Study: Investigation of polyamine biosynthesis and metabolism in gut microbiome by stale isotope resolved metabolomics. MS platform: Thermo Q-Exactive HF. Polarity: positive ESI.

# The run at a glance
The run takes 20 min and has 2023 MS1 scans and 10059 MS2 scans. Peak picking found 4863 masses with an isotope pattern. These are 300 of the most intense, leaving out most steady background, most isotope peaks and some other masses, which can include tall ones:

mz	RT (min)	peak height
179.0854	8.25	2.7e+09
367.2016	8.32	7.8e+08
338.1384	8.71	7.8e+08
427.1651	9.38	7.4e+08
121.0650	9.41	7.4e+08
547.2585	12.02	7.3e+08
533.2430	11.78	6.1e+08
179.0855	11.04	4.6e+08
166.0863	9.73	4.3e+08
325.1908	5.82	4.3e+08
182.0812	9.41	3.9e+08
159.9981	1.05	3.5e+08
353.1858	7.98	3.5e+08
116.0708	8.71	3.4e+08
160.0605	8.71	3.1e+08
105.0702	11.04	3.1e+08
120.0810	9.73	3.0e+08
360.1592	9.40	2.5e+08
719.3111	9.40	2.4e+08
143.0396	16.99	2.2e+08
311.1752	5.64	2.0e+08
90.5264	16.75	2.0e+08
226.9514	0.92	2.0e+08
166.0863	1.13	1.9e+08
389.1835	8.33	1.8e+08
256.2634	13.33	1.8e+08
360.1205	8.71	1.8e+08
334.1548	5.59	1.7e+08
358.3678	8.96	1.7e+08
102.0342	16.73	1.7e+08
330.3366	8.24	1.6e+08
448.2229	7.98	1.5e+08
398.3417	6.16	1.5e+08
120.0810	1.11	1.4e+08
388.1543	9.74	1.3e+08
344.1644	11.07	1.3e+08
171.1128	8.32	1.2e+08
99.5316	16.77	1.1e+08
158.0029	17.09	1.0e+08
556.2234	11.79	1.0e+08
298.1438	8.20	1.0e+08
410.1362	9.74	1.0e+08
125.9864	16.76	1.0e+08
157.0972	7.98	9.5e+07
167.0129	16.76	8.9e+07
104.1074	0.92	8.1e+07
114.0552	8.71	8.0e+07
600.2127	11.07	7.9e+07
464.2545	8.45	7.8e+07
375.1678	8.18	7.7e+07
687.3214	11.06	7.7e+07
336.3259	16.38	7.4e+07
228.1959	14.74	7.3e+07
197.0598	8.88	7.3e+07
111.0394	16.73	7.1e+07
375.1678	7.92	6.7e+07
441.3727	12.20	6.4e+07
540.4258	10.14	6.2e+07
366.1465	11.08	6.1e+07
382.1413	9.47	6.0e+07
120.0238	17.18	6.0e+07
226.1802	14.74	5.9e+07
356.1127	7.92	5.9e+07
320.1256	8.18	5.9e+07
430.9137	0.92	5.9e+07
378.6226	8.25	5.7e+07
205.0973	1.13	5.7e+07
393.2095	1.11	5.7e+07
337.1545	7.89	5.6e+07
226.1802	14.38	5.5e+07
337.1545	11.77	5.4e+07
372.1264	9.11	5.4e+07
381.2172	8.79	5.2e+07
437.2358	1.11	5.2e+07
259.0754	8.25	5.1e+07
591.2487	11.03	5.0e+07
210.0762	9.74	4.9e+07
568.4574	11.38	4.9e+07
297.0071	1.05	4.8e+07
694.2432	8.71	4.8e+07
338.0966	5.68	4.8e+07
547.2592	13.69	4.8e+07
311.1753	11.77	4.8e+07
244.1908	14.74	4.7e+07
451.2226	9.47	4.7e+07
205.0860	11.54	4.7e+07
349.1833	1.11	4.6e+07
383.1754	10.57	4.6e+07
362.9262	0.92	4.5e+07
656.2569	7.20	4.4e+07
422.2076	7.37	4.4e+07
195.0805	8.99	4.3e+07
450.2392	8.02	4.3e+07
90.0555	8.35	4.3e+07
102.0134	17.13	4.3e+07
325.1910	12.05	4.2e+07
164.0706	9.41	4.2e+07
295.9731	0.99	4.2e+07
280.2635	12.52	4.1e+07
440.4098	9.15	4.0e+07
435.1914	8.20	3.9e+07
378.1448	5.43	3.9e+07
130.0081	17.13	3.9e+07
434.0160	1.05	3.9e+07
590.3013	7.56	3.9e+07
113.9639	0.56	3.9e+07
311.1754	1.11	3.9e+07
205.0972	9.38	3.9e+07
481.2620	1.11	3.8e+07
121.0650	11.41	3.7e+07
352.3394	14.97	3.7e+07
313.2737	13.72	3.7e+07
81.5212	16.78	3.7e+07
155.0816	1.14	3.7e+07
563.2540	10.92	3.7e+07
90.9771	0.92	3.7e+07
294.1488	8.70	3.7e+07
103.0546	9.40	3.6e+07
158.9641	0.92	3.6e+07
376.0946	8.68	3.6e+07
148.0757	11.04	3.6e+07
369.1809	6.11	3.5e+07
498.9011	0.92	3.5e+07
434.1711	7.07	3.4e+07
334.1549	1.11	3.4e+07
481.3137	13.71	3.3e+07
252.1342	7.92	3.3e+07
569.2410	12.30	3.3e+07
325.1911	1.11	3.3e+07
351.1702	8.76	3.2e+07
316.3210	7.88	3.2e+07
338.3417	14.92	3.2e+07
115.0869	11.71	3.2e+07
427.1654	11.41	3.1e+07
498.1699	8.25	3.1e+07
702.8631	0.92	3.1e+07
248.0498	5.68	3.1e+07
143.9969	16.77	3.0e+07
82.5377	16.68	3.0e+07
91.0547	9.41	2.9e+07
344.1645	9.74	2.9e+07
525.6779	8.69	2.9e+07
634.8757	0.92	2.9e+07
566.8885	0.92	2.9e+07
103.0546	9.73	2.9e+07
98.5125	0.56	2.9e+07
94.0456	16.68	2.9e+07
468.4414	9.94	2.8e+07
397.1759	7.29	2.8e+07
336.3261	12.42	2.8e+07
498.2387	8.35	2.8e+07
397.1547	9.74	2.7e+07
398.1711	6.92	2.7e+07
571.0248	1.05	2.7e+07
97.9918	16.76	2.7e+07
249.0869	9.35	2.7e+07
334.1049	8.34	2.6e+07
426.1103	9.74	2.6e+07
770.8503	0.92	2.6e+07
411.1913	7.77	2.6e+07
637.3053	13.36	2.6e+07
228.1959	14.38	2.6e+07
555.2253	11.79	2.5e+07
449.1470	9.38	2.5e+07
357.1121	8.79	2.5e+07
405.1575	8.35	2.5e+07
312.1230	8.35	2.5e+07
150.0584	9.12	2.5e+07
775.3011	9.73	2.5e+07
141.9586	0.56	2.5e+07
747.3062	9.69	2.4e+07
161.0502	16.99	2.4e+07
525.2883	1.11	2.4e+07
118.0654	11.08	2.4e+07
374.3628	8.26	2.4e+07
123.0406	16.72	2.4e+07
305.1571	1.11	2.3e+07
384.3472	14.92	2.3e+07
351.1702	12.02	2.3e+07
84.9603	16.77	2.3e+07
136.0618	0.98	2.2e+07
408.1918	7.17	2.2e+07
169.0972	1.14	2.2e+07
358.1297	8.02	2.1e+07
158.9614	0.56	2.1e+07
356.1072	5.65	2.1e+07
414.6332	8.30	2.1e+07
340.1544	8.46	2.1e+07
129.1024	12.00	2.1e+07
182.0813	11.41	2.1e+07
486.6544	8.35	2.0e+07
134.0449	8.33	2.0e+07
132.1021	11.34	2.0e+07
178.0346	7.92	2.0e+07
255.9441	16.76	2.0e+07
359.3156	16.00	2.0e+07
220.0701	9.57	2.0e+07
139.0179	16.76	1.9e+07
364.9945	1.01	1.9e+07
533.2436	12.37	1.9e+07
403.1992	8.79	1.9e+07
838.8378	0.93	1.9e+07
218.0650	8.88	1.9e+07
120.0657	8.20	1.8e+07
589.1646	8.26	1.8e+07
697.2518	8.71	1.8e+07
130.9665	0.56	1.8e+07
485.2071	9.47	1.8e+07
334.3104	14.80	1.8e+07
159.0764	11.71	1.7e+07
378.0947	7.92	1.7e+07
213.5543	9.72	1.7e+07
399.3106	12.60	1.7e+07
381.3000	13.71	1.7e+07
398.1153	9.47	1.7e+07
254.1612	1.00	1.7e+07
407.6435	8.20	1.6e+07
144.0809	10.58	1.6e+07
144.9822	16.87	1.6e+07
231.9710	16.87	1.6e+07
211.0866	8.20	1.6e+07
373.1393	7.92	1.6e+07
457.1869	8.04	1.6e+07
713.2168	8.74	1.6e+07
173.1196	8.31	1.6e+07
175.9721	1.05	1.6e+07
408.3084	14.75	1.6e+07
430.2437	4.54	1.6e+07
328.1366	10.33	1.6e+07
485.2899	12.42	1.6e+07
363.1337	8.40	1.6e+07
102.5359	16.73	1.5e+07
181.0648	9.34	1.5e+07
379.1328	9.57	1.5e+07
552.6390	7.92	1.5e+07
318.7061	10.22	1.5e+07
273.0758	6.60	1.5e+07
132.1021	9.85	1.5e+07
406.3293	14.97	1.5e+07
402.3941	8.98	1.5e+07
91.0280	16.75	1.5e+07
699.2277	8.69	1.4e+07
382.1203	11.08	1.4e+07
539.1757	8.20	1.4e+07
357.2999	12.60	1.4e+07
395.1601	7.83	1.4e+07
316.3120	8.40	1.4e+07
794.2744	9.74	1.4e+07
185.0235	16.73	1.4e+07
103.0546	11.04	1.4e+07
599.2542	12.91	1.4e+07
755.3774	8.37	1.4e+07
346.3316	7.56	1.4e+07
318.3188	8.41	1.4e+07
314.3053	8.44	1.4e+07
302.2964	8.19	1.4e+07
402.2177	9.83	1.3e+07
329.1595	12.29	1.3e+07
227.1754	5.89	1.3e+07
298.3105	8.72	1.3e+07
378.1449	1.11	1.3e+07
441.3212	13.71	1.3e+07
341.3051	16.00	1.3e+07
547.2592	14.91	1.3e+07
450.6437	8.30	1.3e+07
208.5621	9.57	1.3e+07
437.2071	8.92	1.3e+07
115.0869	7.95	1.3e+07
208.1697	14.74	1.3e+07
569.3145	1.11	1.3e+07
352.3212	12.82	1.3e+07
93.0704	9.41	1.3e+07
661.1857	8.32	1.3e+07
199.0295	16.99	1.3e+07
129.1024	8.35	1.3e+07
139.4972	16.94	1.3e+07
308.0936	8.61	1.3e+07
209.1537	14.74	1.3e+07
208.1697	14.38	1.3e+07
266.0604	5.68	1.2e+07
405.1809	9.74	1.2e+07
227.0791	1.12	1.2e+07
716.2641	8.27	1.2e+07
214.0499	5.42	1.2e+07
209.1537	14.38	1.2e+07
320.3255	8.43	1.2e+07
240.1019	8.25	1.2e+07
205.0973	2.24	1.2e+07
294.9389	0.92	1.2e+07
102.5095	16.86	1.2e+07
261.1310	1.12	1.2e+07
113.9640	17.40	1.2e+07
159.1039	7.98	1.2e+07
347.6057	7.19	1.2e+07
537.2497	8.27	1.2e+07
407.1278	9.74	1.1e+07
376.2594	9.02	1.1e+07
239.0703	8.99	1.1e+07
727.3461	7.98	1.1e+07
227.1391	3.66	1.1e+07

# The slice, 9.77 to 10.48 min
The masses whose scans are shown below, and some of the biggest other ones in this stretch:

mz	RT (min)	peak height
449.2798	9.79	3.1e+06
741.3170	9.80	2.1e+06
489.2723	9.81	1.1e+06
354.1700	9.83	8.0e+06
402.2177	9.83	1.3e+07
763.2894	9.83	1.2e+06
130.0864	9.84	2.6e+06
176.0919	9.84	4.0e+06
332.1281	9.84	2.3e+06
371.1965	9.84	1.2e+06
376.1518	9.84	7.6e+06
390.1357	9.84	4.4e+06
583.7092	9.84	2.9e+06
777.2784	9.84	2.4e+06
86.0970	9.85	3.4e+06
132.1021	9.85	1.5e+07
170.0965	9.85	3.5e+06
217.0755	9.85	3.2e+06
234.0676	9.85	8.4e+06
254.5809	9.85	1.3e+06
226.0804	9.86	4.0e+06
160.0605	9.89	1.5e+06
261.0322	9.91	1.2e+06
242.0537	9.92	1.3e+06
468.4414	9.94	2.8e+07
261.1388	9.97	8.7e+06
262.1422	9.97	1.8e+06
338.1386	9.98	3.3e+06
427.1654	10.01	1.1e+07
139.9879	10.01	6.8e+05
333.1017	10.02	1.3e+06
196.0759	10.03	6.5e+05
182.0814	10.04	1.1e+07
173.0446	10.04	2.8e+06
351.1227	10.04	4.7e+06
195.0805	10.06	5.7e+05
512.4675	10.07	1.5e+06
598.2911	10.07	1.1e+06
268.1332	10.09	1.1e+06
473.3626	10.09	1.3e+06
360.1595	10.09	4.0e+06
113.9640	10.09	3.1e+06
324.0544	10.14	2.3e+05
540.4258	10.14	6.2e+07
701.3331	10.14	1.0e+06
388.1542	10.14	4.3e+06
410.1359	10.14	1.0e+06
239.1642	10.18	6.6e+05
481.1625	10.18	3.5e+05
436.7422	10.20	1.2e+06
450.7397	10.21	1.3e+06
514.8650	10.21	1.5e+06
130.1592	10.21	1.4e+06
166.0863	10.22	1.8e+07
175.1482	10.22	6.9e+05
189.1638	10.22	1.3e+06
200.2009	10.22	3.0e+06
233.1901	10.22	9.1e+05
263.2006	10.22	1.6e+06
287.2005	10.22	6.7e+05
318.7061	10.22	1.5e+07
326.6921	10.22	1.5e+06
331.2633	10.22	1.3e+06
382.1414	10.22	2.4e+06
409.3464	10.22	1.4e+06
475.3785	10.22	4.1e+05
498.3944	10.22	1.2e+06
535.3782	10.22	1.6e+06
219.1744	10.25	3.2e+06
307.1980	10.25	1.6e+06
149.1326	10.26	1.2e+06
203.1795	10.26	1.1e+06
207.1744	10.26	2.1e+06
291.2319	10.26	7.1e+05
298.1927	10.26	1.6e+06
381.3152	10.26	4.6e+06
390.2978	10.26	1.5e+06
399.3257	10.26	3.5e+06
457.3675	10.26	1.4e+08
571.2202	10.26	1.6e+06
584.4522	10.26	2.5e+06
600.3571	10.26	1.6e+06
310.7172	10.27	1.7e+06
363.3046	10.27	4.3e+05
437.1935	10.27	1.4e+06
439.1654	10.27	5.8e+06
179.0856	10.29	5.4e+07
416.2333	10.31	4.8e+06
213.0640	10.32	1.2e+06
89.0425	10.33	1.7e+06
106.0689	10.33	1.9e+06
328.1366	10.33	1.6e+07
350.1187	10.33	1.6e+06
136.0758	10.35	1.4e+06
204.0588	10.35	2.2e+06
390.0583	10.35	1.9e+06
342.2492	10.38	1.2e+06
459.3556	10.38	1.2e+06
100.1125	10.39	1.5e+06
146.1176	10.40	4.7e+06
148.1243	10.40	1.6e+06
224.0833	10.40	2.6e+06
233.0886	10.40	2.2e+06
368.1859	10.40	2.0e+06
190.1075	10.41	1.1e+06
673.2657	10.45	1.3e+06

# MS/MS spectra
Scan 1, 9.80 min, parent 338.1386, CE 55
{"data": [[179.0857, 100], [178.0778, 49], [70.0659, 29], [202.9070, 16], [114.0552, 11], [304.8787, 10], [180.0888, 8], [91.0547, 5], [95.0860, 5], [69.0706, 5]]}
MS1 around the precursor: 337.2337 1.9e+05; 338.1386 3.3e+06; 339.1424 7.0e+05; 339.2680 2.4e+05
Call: Ion formula C20H20NO4+; adduct and structure open. Likely class: Fluorenes.
Assigned peaks:
  69.0706 = C5H9+
  70.0659 = C4H8N+
  91.0547 = C7H7+
  95.0860 = C7H11+
  114.0552 = C5H8NO2+
  178.0778 = C14H10+•
  179.0857 = C14H11+ (loss of C6H9NO4)

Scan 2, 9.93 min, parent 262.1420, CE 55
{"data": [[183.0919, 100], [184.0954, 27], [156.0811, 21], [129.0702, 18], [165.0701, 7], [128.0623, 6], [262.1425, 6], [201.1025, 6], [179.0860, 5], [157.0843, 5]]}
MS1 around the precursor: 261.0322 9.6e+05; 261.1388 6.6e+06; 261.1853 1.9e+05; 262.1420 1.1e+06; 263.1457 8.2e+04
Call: Tentatively 2,5-dibenzylpyrazine, c1ccc(Cc2cnc(Cc3ccccc3)cn2)cc1 or a related isomer (C18H16N2, [M+H]+). The selected precursor is its M+1 isotope peak.

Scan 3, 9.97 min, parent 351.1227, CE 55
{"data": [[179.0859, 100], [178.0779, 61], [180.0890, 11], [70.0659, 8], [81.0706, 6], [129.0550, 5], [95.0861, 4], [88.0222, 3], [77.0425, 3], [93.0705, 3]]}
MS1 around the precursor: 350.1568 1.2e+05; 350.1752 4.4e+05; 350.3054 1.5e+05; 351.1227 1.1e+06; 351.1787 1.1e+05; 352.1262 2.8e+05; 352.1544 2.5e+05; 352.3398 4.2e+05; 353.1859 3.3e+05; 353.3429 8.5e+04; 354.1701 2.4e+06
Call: Small ions: 129.0550 C6H9O3+, 81.0706 C6H9+. Formula: undetermined. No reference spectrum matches.

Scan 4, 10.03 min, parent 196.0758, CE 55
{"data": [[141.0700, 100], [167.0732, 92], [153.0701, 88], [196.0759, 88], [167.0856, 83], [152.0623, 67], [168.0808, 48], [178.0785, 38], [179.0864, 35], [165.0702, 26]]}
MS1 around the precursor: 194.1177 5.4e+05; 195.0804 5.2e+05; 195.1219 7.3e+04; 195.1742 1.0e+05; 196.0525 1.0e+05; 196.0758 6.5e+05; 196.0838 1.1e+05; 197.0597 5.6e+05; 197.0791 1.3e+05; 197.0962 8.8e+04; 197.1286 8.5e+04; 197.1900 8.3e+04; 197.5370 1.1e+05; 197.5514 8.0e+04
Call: C13H10NO+; most likely C13H9NO as [M+H]+. No structure assigned.
Assigned peaks:
  141.0700 = C11H9+ (loss of C2HNO)
  152.0623 = C12H8+•
  153.0701 = C12H9+ (loss of HNCO)
  167.0732 = C12H9N+•
  168.0808 = C12H10N+ (loss of CO)
  196.0759 = C13H10NO+ precursor
Candidates for C13H9NO [M+H]+, with the chance of each:
  10% Pyridarone, c1ccc2oc(-c3ccncc3)cc2c1
  90% other

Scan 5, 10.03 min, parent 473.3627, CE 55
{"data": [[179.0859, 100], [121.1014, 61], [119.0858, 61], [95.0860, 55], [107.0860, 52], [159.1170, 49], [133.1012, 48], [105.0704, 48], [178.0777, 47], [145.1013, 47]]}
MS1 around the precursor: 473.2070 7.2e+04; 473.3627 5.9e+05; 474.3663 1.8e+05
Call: C30H49O4+; most likely C30H48O4 as [M+H]+. No structure assigned. Likely class: Prenol lipids.
Assigned peaks:
  95.0860 = C7H11+
  105.0704 = C8H9+
  107.0860 = C8H11+
  119.0858 = C9H11+
  121.1014 = C9H13+
  133.1012 = C10H13+
  145.1013 = C11H13+
  159.1170 = C12H15+
  178.0777 = C14H10+•
  179.0859 = C14H11+

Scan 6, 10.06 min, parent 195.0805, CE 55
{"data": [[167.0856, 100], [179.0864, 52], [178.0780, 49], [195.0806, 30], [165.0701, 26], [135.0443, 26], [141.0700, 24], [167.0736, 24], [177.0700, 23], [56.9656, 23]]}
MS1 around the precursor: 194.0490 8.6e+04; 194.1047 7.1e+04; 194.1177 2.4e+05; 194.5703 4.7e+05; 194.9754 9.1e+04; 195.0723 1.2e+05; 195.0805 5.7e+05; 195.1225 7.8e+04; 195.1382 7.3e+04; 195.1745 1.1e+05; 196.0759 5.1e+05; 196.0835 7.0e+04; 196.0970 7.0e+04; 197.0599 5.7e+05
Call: Ion formula C14H11O+; adduct and structure open.
Assigned peaks:
  141.0700 = C11H9+ (loss of C3H2O)
  165.0701 = C13H9+ (loss of CH2O)
  167.0856 = C13H11+ (loss of CO)
  177.0700 = C14H9+ (loss of H2O)
  178.0780 = C14H10+•
  195.0806 = C14H11O+ precursor

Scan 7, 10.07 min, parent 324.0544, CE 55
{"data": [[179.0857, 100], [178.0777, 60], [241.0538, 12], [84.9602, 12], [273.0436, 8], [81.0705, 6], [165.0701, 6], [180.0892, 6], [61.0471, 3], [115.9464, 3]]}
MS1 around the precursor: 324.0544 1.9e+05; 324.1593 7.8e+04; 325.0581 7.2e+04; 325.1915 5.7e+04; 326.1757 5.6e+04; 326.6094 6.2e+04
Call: Likely calcium adduct ion: CaC16H14NO4+.

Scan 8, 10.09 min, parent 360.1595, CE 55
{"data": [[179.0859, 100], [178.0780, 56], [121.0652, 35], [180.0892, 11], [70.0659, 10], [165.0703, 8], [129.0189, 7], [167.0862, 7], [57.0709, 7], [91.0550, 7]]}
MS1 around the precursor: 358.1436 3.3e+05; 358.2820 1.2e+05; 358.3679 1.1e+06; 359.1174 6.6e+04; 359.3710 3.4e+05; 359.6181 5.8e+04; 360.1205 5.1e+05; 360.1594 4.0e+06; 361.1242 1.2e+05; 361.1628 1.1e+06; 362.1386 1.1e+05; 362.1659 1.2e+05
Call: Ion formula C23H22NO3+; adduct and structure open. Likely class: Fluorenes.
Assigned peaks:
  57.0709 = C4H9+
  70.0659 = C4H8N+
  91.0550 = C7H7+
  121.0652 = C8H9O+
  165.0703 = C13H9+ (loss of C10H13NO3)
  167.0862 = C13H11+ (loss of C10H11NO3)
  178.0780 = C14H10+•
  179.0859 = C14H11+ (loss of C9H11NO3)

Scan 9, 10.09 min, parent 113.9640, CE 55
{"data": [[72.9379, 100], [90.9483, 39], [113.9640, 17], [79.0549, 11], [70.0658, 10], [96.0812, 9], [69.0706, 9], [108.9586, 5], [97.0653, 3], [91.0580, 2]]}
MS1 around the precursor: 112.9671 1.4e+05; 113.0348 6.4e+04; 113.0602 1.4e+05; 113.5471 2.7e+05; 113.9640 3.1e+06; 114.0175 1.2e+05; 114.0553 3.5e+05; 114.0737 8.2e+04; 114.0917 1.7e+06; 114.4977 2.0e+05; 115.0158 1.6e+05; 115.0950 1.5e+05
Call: Likely iron adduct ion: FeC2H4NO+.

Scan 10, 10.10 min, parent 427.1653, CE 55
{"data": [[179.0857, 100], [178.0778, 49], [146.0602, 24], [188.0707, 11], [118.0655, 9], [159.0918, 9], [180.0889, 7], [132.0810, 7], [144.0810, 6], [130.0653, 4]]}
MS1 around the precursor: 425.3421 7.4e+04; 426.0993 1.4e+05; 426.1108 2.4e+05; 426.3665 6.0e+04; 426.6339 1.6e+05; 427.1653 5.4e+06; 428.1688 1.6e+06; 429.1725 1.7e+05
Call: C26H22N2O4, [M+H]+, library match (level 2). SMILES O=C(NC(Cc1c[nH]c2ccccc12)C(=O)O)OCC1c2ccccc2-c2ccccc21.
Assigned peaks:
  118.0655 = C8H8N+
  130.0653 = C9H8N+ indolylmethyl (quinolinium)
  132.0810 = C9H10N+
  144.0810 = C10H10N+
  146.0602 = C9H8NO+
  159.0918 = C10H11N2+ tryptophan immonium
  178.0778 = C14H10+•
  179.0857 = C14H11+
  188.0707 = C11H10NO2+

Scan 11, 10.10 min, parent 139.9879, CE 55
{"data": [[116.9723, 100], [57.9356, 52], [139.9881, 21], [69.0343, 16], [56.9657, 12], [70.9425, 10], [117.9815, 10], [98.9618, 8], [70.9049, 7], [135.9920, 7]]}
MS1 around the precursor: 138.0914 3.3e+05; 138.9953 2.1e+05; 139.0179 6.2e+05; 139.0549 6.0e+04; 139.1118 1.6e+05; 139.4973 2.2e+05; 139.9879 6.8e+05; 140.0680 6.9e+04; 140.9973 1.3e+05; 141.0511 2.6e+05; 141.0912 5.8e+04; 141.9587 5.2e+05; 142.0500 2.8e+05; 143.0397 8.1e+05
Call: Likely inorganic or metal-containing ion.

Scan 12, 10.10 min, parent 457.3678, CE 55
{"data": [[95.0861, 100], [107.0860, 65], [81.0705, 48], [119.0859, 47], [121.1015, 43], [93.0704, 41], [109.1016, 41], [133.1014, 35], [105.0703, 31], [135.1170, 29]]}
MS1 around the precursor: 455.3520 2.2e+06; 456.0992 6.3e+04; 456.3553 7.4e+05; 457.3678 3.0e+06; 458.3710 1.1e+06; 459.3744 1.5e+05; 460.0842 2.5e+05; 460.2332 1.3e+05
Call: Ion formula C30H49O3+; adduct and structure open.
Assigned peaks:
  81.0705 = C6H9+
  93.0704 = C7H9+
  95.0861 = C7H11+
  105.0703 = C8H9+
  107.0860 = C8H11+
  109.1016 = C8H13+
  119.0859 = C9H11+
  121.1015 = C9H13+
  133.1014 = C10H13+
  135.1170 = C10H15+

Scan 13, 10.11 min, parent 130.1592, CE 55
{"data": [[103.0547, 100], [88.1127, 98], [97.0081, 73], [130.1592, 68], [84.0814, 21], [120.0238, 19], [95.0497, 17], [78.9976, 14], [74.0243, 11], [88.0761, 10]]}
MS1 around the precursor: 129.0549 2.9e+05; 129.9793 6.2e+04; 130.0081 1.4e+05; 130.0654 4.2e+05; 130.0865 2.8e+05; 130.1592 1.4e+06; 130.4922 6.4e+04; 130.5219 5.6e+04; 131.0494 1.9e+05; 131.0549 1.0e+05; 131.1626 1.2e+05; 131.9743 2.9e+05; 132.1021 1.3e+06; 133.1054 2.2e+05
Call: Ion formula probably C8H20N+.

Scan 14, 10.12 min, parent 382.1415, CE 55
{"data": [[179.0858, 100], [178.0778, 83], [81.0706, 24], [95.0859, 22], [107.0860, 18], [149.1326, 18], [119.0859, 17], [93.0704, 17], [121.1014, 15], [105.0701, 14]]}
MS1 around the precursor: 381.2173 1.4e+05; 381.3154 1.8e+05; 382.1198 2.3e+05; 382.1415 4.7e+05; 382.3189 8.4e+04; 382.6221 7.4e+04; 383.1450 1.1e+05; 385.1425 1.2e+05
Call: C23H21NNaO3+; most likely C23H21NO3 as [M+Na]+. No structure assigned. Likely class: Fluorenes. Another ion of the same compound would help confirm this.
Assigned peaks:
  81.0706 = C6H9+
  93.0704 = C7H9+
  95.0859 = C7H11+
  105.0701 = C8H9+
  107.0860 = C8H11+
  119.0859 = C9H11+
  121.1014 = C9H13+
  178.0778 = C14H10+•
  179.0858 = C14H11+

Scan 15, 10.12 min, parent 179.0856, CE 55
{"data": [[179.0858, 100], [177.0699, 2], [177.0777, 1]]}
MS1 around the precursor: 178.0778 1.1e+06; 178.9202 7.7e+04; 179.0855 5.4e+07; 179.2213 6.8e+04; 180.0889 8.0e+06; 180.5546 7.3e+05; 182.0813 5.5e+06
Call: Ion formula C14H11+; adduct and structure open.

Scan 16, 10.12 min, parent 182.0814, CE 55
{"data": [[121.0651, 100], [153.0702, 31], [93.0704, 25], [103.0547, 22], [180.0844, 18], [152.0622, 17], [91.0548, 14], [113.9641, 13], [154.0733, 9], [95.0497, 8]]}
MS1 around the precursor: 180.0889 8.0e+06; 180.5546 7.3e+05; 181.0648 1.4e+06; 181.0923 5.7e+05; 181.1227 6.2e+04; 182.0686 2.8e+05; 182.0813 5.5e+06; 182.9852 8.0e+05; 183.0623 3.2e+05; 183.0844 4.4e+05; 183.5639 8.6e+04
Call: Ion formula C9H12NO3+; adduct and structure open.
Assigned peaks:
  91.0548 = C7H7+ (loss of C2H5NO3)
  93.0704 = C7H9+ (loss of C2H3NO3)
  95.0497 = C6H7O+ (loss of C3H5NO2)
  103.0547 = C8H7+ (loss of CH5NO3)
  121.0651 = C8H9O+ (loss of CH3NO2)

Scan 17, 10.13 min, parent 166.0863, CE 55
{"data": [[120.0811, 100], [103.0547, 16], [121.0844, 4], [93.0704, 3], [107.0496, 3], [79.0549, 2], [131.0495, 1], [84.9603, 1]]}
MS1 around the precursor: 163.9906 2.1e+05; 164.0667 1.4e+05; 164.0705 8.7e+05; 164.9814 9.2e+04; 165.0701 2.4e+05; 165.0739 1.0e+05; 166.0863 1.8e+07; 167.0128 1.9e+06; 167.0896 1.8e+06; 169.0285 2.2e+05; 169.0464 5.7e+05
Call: Phenylalanine, C9H11NO2, [M+H]+, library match (level 2). SMILES c1(CC(N)C(=O)O)ccccc1.
Assigned peaks:
  79.0549 = C6H7+ (loss of C3H5NO2)
  93.0704 = C7H9+ (loss of C2H3NO2)
  103.0547 = C8H7+ (loss of CH5NO2)
  107.0496 = C7H7O+ (loss of C2H5NO)
  120.0811 = C8H10N+ (loss of CH2O2)
  131.0495 = C9H7O+ (loss of H2O + NH3)

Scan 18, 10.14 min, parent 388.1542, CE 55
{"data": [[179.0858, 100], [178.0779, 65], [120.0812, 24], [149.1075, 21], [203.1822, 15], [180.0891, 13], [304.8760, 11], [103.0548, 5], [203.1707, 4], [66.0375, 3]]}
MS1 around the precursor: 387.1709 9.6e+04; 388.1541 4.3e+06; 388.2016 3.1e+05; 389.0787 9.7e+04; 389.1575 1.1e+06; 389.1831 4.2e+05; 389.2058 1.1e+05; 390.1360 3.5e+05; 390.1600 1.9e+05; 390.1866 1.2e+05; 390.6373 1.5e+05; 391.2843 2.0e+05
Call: C24H22NO4+; most likely C24H21NO4 as [M+H]+. No structure assigned.
Assigned peaks:
  103.0548 = C8H7+
  120.0812 = C8H10N+
  178.0779 = C14H10+•
  179.0858 = C14H11+
Candidates for C24H21NO4 [M+H]+, with the chance of each:
  50% Fmoc-phenylalanine, O=C(NC(Cc1ccccc1)C(=O)O)OCC1c2ccccc2-c2ccccc21
  5% CN(C(=O)OCC1c2ccccc2-c2ccccc21)C(C(=O)O)c1ccccc1
  5% O=C(NCC(C(=O)O)c1ccccc1)OCC1c2ccccc2-c2ccccc21
  40% other

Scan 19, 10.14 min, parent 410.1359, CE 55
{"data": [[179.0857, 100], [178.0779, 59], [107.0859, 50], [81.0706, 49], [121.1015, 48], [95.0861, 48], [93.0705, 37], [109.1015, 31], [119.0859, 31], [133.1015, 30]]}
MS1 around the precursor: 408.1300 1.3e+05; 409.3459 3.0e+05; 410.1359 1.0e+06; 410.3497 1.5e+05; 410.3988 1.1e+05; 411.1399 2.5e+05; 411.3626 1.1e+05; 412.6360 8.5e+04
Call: [M+Na]+ of C24H21NO4; best candidate, uncertain: Fmoc-phenylalanine, O=C(NC(Cc1ccccc1)C(=O)O)OCC1c2ccccc2-c2ccccc21. Another ion of the same compound would help confirm this.
Assigned peaks:
  81.0706 = C6H9+
  93.0705 = C7H9+
  95.0861 = C7H11+
  107.0859 = C8H11+
  109.1015 = C8H13+
  119.0859 = C9H11+
  121.1015 = C9H13+
  133.1015 = C10H13+
  178.0779 = C14H10+•
  179.0857 = C14H11+

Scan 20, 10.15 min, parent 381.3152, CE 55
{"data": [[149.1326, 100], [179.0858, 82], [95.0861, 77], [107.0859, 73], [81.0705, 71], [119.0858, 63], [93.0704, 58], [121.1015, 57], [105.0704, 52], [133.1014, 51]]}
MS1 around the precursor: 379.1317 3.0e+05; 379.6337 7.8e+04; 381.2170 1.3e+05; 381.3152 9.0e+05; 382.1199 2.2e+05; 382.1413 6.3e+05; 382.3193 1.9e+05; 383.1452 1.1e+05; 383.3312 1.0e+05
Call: Ion formula probably C27H41O+.
Assigned peaks:
  81.0705 = C6H9+
  93.0704 = C7H9+
  95.0861 = C7H11+
  105.0704 = C8H9+
  107.0859 = C8H11+
  119.0858 = C9H11+
  121.1015 = C9H13+
  133.1014 = C10H13+
  149.1326 = C11H17+
  179.0858 = C14H11+

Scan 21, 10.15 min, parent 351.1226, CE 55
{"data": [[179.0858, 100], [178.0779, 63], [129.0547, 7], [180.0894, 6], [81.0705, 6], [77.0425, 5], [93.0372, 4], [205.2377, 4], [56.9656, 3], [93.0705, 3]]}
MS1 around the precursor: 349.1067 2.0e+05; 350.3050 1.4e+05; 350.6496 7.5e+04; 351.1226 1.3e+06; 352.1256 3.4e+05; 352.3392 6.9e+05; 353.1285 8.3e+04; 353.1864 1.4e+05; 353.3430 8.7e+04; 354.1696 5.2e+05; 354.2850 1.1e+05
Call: Best formula C21H18O5 as [M+H]+; not identified further.
Assigned peaks:
  81.0705 = C6H9+
  129.0547 = C6H9O3+
  178.0779 = C14H10+•
  179.0858 = C14H11+ (loss of C7H8O5)

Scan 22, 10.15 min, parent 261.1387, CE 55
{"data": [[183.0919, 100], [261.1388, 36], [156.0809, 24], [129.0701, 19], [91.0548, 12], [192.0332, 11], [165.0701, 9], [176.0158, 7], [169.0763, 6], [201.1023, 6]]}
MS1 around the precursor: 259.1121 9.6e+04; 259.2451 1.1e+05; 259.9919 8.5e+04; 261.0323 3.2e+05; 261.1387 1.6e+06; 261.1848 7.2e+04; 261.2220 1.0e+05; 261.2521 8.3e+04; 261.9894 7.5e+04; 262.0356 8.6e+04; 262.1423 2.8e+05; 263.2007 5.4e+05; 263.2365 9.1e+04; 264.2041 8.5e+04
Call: C18H17N2+; most likely C18H16N2 as [M+H]+. No structure assigned.
Assigned peaks:
  91.0548 = C7H7+ (loss of C11H10N2)
  129.0701 = C10H9+ (loss of C8H8N2)
  156.0809 = C11H10N+ (loss of C7H7N)
  165.0701 = C13H9+ (loss of C5H8N2)
  169.0763 = C11H9N2+ (loss of C7H8)
  183.0919 = C12H11N2+ (loss of C6H6)
  261.1388 = C18H17N2+ precursor

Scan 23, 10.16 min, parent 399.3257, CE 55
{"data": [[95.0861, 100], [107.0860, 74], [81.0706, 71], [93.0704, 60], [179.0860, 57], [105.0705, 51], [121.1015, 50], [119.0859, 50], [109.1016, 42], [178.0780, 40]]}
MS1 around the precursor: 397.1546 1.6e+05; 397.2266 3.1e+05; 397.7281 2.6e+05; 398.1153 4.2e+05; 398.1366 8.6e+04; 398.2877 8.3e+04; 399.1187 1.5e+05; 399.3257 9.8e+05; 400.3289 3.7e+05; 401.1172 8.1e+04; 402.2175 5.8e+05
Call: Ion formula C27H43O2+; adduct and structure open.
Assigned peaks:
  81.0706 = C6H9+
  93.0704 = C7H9+
  95.0861 = C7H11+
  105.0705 = C8H9+
  107.0860 = C8H11+
  109.1016 = C8H13+
  119.0859 = C9H11+
  121.1015 = C9H13+
  179.0860 = C14H11+

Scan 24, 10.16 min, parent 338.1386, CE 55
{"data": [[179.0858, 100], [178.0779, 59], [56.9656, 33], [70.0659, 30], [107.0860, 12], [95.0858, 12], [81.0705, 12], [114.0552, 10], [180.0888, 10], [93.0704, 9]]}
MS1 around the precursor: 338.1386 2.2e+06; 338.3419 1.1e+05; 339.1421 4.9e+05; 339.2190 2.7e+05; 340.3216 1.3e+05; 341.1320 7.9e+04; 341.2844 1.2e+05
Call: Ion formula C20H20NO4+; adduct and structure open. Likely class: Fluorenes.
Assigned peaks:
  70.0659 = C4H8N+
  81.0705 = C6H9+
  93.0704 = C7H9+
  95.0858 = C7H11+
  107.0860 = C8H11+
  114.0552 = C5H8NO2+
  178.0779 = C14H10+•
  179.0858 = C14H11+ (loss of C6H9NO4)

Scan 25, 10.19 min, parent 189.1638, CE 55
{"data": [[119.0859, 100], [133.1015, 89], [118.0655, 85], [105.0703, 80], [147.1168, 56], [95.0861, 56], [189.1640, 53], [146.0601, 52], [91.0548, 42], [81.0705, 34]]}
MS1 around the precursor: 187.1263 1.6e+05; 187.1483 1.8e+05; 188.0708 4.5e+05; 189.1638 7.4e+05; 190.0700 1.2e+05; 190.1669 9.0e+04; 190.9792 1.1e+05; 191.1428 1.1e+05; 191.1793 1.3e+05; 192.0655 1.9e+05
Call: Ion formula C14H21+; adduct and structure open.
Assigned peaks:
  81.0705 = C6H9+ (loss of C8H12)
  91.0548 = C7H7+ (loss of C7H14)
  95.0861 = C7H11+ (loss of C7H10)
  105.0703 = C8H9+ (loss of C6H12)
  119.0859 = C9H11+ (loss of C5H10)
  133.1015 = C10H13+ (loss of C4H8)
  147.1168 = C11H15+ (loss of C3H6)
  189.1640 = C14H21+ precursor

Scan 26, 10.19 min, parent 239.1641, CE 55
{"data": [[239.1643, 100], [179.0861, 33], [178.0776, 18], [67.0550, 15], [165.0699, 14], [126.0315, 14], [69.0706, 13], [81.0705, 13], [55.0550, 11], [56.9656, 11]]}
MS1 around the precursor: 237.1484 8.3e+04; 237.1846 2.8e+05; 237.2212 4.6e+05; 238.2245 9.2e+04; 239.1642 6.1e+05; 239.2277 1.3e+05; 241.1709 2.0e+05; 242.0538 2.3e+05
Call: Ion formula probably C14H23O3+.
Assigned peaks:
  55.0550 = C4H7+ (loss of C10H16O3)
  67.0550 = C5H7+ (loss of C9H16O3)
  69.0706 = C5H9+ (loss of C9H14O3)
  81.0705 = C6H9+ (loss of C8H14O3)
  126.0315 = C6H6O3+•
  239.1643 = C14H23O3+ precursor

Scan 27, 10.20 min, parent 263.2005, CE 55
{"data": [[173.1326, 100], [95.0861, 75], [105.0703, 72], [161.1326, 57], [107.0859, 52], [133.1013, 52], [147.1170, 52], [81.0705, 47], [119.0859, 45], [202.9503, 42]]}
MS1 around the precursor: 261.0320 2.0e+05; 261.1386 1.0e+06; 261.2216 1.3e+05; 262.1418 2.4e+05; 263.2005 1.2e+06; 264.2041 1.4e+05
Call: Ion formula C17H27O2+; adduct and structure open.
Assigned peaks:
  81.0705 = C6H9+ (loss of C11H18O2)
  95.0861 = C7H11+ (loss of C10H16O2)
  105.0703 = C8H9+ (loss of C9H18O2)
  107.0859 = C8H11+ (loss of C9H16O2)
  119.0859 = C9H11+ (loss of C8H16O2)
  133.1013 = C10H13+ (loss of C7H14O2)
  147.1170 = C11H15+ (loss of C6H12O2)
  161.1326 = C12H17+ (loss of C5H10O2)
  173.1326 = C13H17+ (loss of C4H10O2)

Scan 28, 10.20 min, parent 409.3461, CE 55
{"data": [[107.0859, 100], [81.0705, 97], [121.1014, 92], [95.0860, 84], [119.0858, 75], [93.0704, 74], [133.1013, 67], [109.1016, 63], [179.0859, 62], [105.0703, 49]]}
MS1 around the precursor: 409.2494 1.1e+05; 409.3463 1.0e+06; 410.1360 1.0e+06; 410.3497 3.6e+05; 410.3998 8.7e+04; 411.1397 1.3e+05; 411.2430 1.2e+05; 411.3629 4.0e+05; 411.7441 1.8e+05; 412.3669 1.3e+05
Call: Ion formula C29H45O+; adduct and structure open.
Assigned peaks:
  81.0705 = C6H9+
  93.0704 = C7H9+
  95.0860 = C7H11+
  105.0703 = C8H9+
  107.0859 = C8H11+
  109.1016 = C8H13+
  119.0858 = C9H11+
  121.1014 = C9H13+
  133.1013 = C10H13+
  179.0859 = C14H11+

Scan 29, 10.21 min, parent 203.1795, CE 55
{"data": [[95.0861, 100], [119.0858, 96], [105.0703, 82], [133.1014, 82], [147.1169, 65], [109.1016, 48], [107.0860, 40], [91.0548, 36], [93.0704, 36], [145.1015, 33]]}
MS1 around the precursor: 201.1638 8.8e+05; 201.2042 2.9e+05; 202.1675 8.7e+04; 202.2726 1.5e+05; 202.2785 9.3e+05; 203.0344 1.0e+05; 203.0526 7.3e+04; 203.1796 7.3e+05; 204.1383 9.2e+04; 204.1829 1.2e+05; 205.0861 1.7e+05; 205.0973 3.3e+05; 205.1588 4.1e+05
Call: Ion formula C15H23+; adduct and structure open.
Assigned peaks:
  91.0548 = C7H7+ (loss of C8H16)
  93.0704 = C7H9+ (loss of C8H14)
  95.0861 = C7H11+ (loss of C8H12)
  105.0703 = C8H9+ (loss of C7H14)
  107.0860 = C8H11+ (loss of C7H12)
  109.1016 = C8H13+ (loss of C7H10)
  119.0858 = C9H11+ (loss of C6H12)
  133.1014 = C10H13+ (loss of C5H10)
  145.1015 = C11H13+ (loss of C4H10)
  147.1169 = C11H15+ (loss of C4H8)

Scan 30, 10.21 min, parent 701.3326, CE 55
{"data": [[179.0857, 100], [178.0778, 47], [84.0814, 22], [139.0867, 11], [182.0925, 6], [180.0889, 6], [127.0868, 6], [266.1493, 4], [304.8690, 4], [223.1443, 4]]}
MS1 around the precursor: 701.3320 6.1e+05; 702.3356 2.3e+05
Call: Ion C32H43F2N10O6+; neutral C32H42F2N10O6, RDBE 16; structure open.
Assigned peaks:
  84.0814 = C5H10N+
  127.0868 = C6H11N2O+
  139.0867 = C7H11N2O+
  178.0778 = C9H9FN3+

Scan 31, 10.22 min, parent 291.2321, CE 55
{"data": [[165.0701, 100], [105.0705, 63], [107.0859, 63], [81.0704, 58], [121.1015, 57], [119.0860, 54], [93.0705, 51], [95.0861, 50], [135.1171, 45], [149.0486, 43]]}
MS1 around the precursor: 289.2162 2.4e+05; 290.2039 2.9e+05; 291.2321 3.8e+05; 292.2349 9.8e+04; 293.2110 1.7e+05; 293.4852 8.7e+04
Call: Ion formula C19H31O2+; adduct and structure open. Likely class: Fatty Acyls.
Assigned peaks:
  81.0704 = C6H9+
  93.0705 = C7H9+ (loss of C12H22O2)
  95.0861 = C7H11+ (loss of C12H20O2)
  105.0705 = C8H9+ (loss of C11H22O2)
  107.0859 = C8H11+ (loss of C11H20O2)
  119.0860 = C9H11+ (loss of C10H20O2)
  121.1015 = C9H13+ (loss of C10H18O2)
  135.1171 = C10H15+ (loss of C9H16O2)

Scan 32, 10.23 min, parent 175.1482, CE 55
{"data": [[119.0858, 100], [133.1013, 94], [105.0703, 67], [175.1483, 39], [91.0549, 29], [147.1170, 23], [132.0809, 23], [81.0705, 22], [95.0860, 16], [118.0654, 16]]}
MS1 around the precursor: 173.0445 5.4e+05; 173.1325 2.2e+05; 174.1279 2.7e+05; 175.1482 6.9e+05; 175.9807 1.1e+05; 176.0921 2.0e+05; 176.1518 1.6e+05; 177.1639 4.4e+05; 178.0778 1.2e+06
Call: Neutral losses: C2H4 to 147.1170, C3H6 to 133.1013, C4H8 to 119.0858. Small ions: 147.1170 C11H15+, 133.1013 C10H13+, 119.0858 C9H11+, 105.0703 C8H9+, 95.0860 C7H11+, 91.0549 C7H7+, 81.0705 C6H9+. Possible markers: 91.0549 (benzyl or tropylium). Formula: undetermined. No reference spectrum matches.

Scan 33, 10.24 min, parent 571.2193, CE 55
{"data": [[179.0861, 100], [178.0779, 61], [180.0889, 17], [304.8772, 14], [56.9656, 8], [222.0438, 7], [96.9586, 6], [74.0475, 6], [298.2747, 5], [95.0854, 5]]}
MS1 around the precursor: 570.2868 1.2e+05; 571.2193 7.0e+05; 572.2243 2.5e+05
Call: Small ions: 95.0854 C7H11+. Formula candidates: C18H39N2O18+ 0.10. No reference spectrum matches.

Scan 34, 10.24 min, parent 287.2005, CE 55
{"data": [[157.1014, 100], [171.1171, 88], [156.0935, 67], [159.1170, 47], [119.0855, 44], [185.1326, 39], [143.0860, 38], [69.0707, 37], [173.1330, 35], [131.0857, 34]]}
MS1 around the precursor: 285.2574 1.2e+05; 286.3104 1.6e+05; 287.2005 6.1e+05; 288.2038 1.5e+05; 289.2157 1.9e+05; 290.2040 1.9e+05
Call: Ion formula C19H27O2+; adduct and structure open.
Assigned peaks:
  69.0707 = C5H9+
  119.0855 = C9H11+ (loss of C10H16O2)
  131.0857 = C10H11+ (loss of C9H16O2)
  143.0860 = C11H11+ (loss of C8H16O2)
  156.0935 = C12H12+•
  157.1014 = C12H13+ (loss of C7H14O2)
  159.1170 = C12H15+ (loss of C7H12O2)
  171.1171 = C13H15+ (loss of C6H12O2)
  173.1330 = C13H17+ (loss of C6H10O2)
  185.1326 = C14H17+ (loss of C5H10O2)

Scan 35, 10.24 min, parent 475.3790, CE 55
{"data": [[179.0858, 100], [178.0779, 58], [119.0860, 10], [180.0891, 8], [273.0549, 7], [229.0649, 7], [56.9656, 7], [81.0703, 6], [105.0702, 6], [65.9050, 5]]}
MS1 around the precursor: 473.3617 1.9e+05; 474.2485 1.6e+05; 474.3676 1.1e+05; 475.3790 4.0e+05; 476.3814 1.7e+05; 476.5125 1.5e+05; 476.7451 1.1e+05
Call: Formula candidates: C30H51O4+ 0.78. Under C30H51O4+: assigned product ions: 179.0858 C14H11+, 119.0860 C9H11+, 105.0702 C8H9+, 81.0703 C6H9+. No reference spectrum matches.

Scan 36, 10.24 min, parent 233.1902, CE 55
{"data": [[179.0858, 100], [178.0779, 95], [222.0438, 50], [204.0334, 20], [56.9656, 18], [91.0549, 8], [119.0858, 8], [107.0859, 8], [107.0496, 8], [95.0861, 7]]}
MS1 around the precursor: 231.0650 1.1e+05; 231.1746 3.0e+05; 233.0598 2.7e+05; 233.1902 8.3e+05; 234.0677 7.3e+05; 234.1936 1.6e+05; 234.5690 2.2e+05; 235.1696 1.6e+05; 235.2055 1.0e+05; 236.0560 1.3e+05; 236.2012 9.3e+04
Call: Ion formula probably C16H25O+. This spectrum alone may not be enough to confirm it. Much of the strong signal is not assigned to this ion.

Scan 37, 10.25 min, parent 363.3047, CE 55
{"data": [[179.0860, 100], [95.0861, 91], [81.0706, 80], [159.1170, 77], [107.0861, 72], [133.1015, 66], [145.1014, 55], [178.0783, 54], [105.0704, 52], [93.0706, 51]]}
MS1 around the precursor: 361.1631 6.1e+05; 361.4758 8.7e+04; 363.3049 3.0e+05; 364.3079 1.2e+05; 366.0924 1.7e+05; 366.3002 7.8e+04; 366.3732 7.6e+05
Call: Ion formula probably C27H39+. Another ion of the same compound would help confirm this.
Assigned peaks:
  81.0706 = C6H9+
  93.0706 = C7H9+
  95.0861 = C7H11+
  105.0704 = C8H9+
  107.0861 = C8H11+
  133.1015 = C10H13+
  145.1014 = C11H13+
  159.1170 = C12H15+
  179.0860 = C14H11+ (loss of C13H28)

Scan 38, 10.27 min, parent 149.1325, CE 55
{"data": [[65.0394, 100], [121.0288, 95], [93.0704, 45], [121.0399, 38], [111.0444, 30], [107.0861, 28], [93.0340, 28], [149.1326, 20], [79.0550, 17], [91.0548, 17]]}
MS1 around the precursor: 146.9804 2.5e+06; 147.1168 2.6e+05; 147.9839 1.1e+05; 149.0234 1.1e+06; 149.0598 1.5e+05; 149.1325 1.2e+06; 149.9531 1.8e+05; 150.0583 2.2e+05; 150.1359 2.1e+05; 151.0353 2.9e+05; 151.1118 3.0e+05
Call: Appears at about the same time as scan 20, whose fragments include this mass, so it may be a piece formed before the scan. Going by this scan only: Ion formula C11H17+; adduct and structure open.
Assigned peaks:
  65.0394 = C5H5+ (loss of C6H12)
  79.0550 = C6H7+ (loss of C5H10)
  91.0548 = C7H7+ (loss of C4H10)
  93.0704 = C7H9+ (loss of C4H8)
  107.0861 = C8H11+ (loss of C3H6)
  149.1326 = C11H17+ precursor

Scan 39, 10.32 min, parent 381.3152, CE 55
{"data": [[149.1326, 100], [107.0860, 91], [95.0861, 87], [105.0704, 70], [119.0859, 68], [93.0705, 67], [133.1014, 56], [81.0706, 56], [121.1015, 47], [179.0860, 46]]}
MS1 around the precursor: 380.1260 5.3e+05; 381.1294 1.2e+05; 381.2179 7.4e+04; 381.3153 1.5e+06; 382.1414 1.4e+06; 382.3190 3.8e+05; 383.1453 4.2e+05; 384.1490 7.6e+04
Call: Ion formula probably C27H41O+.
Assigned peaks:
  81.0706 = C6H9+
  93.0705 = C7H9+
  95.0861 = C7H11+
  105.0704 = C8H9+
  107.0860 = C8H11+
  119.0859 = C9H11+
  121.1015 = C9H13+
  133.1014 = C10H13+
  149.1326 = C11H17+
  179.0860 = C14H11+

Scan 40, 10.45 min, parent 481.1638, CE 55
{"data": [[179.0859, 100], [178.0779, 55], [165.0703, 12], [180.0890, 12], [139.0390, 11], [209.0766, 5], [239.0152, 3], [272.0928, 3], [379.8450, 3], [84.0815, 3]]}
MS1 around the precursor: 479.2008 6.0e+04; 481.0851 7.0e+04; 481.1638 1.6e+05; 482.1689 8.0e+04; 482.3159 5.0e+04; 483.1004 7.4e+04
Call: Small ions: 139.0390 C7H7O3+. Formula: undetermined. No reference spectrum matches.

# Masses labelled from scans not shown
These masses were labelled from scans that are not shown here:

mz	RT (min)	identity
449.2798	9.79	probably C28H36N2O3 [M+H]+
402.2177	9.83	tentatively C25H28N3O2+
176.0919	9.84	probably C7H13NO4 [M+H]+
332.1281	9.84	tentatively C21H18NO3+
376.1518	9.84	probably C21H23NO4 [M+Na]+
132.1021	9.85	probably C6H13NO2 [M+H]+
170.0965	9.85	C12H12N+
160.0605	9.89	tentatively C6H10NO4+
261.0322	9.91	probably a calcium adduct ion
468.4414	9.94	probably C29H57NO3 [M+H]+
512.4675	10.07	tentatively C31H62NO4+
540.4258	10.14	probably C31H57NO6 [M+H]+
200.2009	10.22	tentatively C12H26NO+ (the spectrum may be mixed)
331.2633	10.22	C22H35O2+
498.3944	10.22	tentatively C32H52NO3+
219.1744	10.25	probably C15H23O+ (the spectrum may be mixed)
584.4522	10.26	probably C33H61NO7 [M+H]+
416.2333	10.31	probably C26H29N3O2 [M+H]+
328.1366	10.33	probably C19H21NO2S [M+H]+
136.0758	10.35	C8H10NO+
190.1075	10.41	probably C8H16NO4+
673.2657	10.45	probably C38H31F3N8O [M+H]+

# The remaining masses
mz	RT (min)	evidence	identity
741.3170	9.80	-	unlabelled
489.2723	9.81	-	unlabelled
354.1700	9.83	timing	probably [M+H]+ of the molecule that gives 376.1518 (C21H23NO4)
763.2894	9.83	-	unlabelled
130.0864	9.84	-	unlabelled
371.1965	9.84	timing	probably [M+NH4]+ of the molecule that gives 376.1518 (C21H23NO4)
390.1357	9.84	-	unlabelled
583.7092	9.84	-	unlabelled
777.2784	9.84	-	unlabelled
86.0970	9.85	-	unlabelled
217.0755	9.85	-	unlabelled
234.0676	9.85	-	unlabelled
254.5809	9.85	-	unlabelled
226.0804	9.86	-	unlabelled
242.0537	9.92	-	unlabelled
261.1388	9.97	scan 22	probably C18H16N2 [M+H]+
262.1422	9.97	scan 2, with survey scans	probably an isotope peak of 261.1388
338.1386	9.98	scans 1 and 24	C20H20NO4+
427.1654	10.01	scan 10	putatively O=C(NC(Cc1c[nH]c2ccccc12)C(=O)O)OCC1c2ccccc2-c2ccccc21, C26H22N2O4 [M+H]+
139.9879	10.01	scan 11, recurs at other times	probably an inorganic or metal-containing ion (perhaps background, or a peak's tail)
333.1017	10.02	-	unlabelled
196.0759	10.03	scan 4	probably C13H9NO [M+H]+
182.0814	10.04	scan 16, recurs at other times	C9H12NO3+ (perhaps background, or a peak's tail)
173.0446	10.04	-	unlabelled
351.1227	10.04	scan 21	probably C21H18O5 [M+H]+
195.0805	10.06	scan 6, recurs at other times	C14H11O+ (perhaps background, or a peak's tail)
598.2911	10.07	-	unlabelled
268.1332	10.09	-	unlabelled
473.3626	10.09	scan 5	probably C30H48O4 [M+H]+
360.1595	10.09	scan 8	C23H22NO3+
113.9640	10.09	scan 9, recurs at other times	probably an iron adduct ion (perhaps background, or a peak's tail)
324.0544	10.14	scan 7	probably a calcium adduct ion
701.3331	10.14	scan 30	C32H43F2N10O6+
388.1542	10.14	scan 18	probably C24H21NO4 [M+H]+
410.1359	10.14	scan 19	tentatively Fmoc-phenylalanine, C24H21NO4 [M+Na]+
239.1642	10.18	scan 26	tentatively C14H23O3+
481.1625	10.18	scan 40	unlabelled
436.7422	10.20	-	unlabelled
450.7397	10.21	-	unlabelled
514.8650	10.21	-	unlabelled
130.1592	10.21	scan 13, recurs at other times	tentatively C8H20N+ (perhaps background, or a peak's tail)
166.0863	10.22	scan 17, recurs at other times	putatively Phenylalanine, C9H11NO2 [M+H]+ (perhaps background, or a peak's tail)
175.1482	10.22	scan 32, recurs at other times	unlabelled (perhaps background, or a peak's tail)
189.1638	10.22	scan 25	C14H21+
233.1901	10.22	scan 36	tentatively C16H25O+ (the spectrum may be mixed)
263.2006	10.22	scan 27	C17H27O2+
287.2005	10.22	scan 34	C19H27O2+
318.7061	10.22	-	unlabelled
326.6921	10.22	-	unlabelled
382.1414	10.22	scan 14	probably C23H21NO3 [M+Na]+
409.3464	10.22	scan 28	C29H45O+
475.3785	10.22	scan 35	unlabelled
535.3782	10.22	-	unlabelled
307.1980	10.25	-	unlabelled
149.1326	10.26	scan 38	C11H17+
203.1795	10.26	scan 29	C15H23+
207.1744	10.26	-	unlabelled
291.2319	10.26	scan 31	C19H31O2+
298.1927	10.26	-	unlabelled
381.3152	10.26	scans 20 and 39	tentatively C27H41O+
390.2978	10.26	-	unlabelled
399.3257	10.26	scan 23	C27H43O2+
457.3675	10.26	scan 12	C30H49O3+
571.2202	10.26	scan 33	unlabelled
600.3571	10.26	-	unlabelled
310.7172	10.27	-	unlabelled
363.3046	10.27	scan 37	tentatively C27H39+
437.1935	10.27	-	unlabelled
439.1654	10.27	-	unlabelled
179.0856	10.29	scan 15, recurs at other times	probably C14H11+ (perhaps background, or a peak's tail)
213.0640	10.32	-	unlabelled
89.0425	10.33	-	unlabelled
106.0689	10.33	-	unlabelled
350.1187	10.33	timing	probably [M+Na]+ of the molecule that gives 328.1366 (C19H21NO2S)
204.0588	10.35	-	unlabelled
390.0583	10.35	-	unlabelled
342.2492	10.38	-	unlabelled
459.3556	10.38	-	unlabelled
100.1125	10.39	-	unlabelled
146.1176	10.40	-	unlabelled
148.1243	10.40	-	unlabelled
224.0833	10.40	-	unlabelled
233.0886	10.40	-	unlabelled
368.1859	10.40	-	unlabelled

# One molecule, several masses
- At 9.84 min, 3 masses probably come from one molecule, C21H23NO4: 376.1518 [M+Na]+, 354.1700 [M+H]+ and 371.1965 [M+NH4]+.
- At 10.33 min, 2 masses probably come from one molecule, C19H21NO2S: 328.1366 [M+H]+ and 350.1187 [M+Na]+.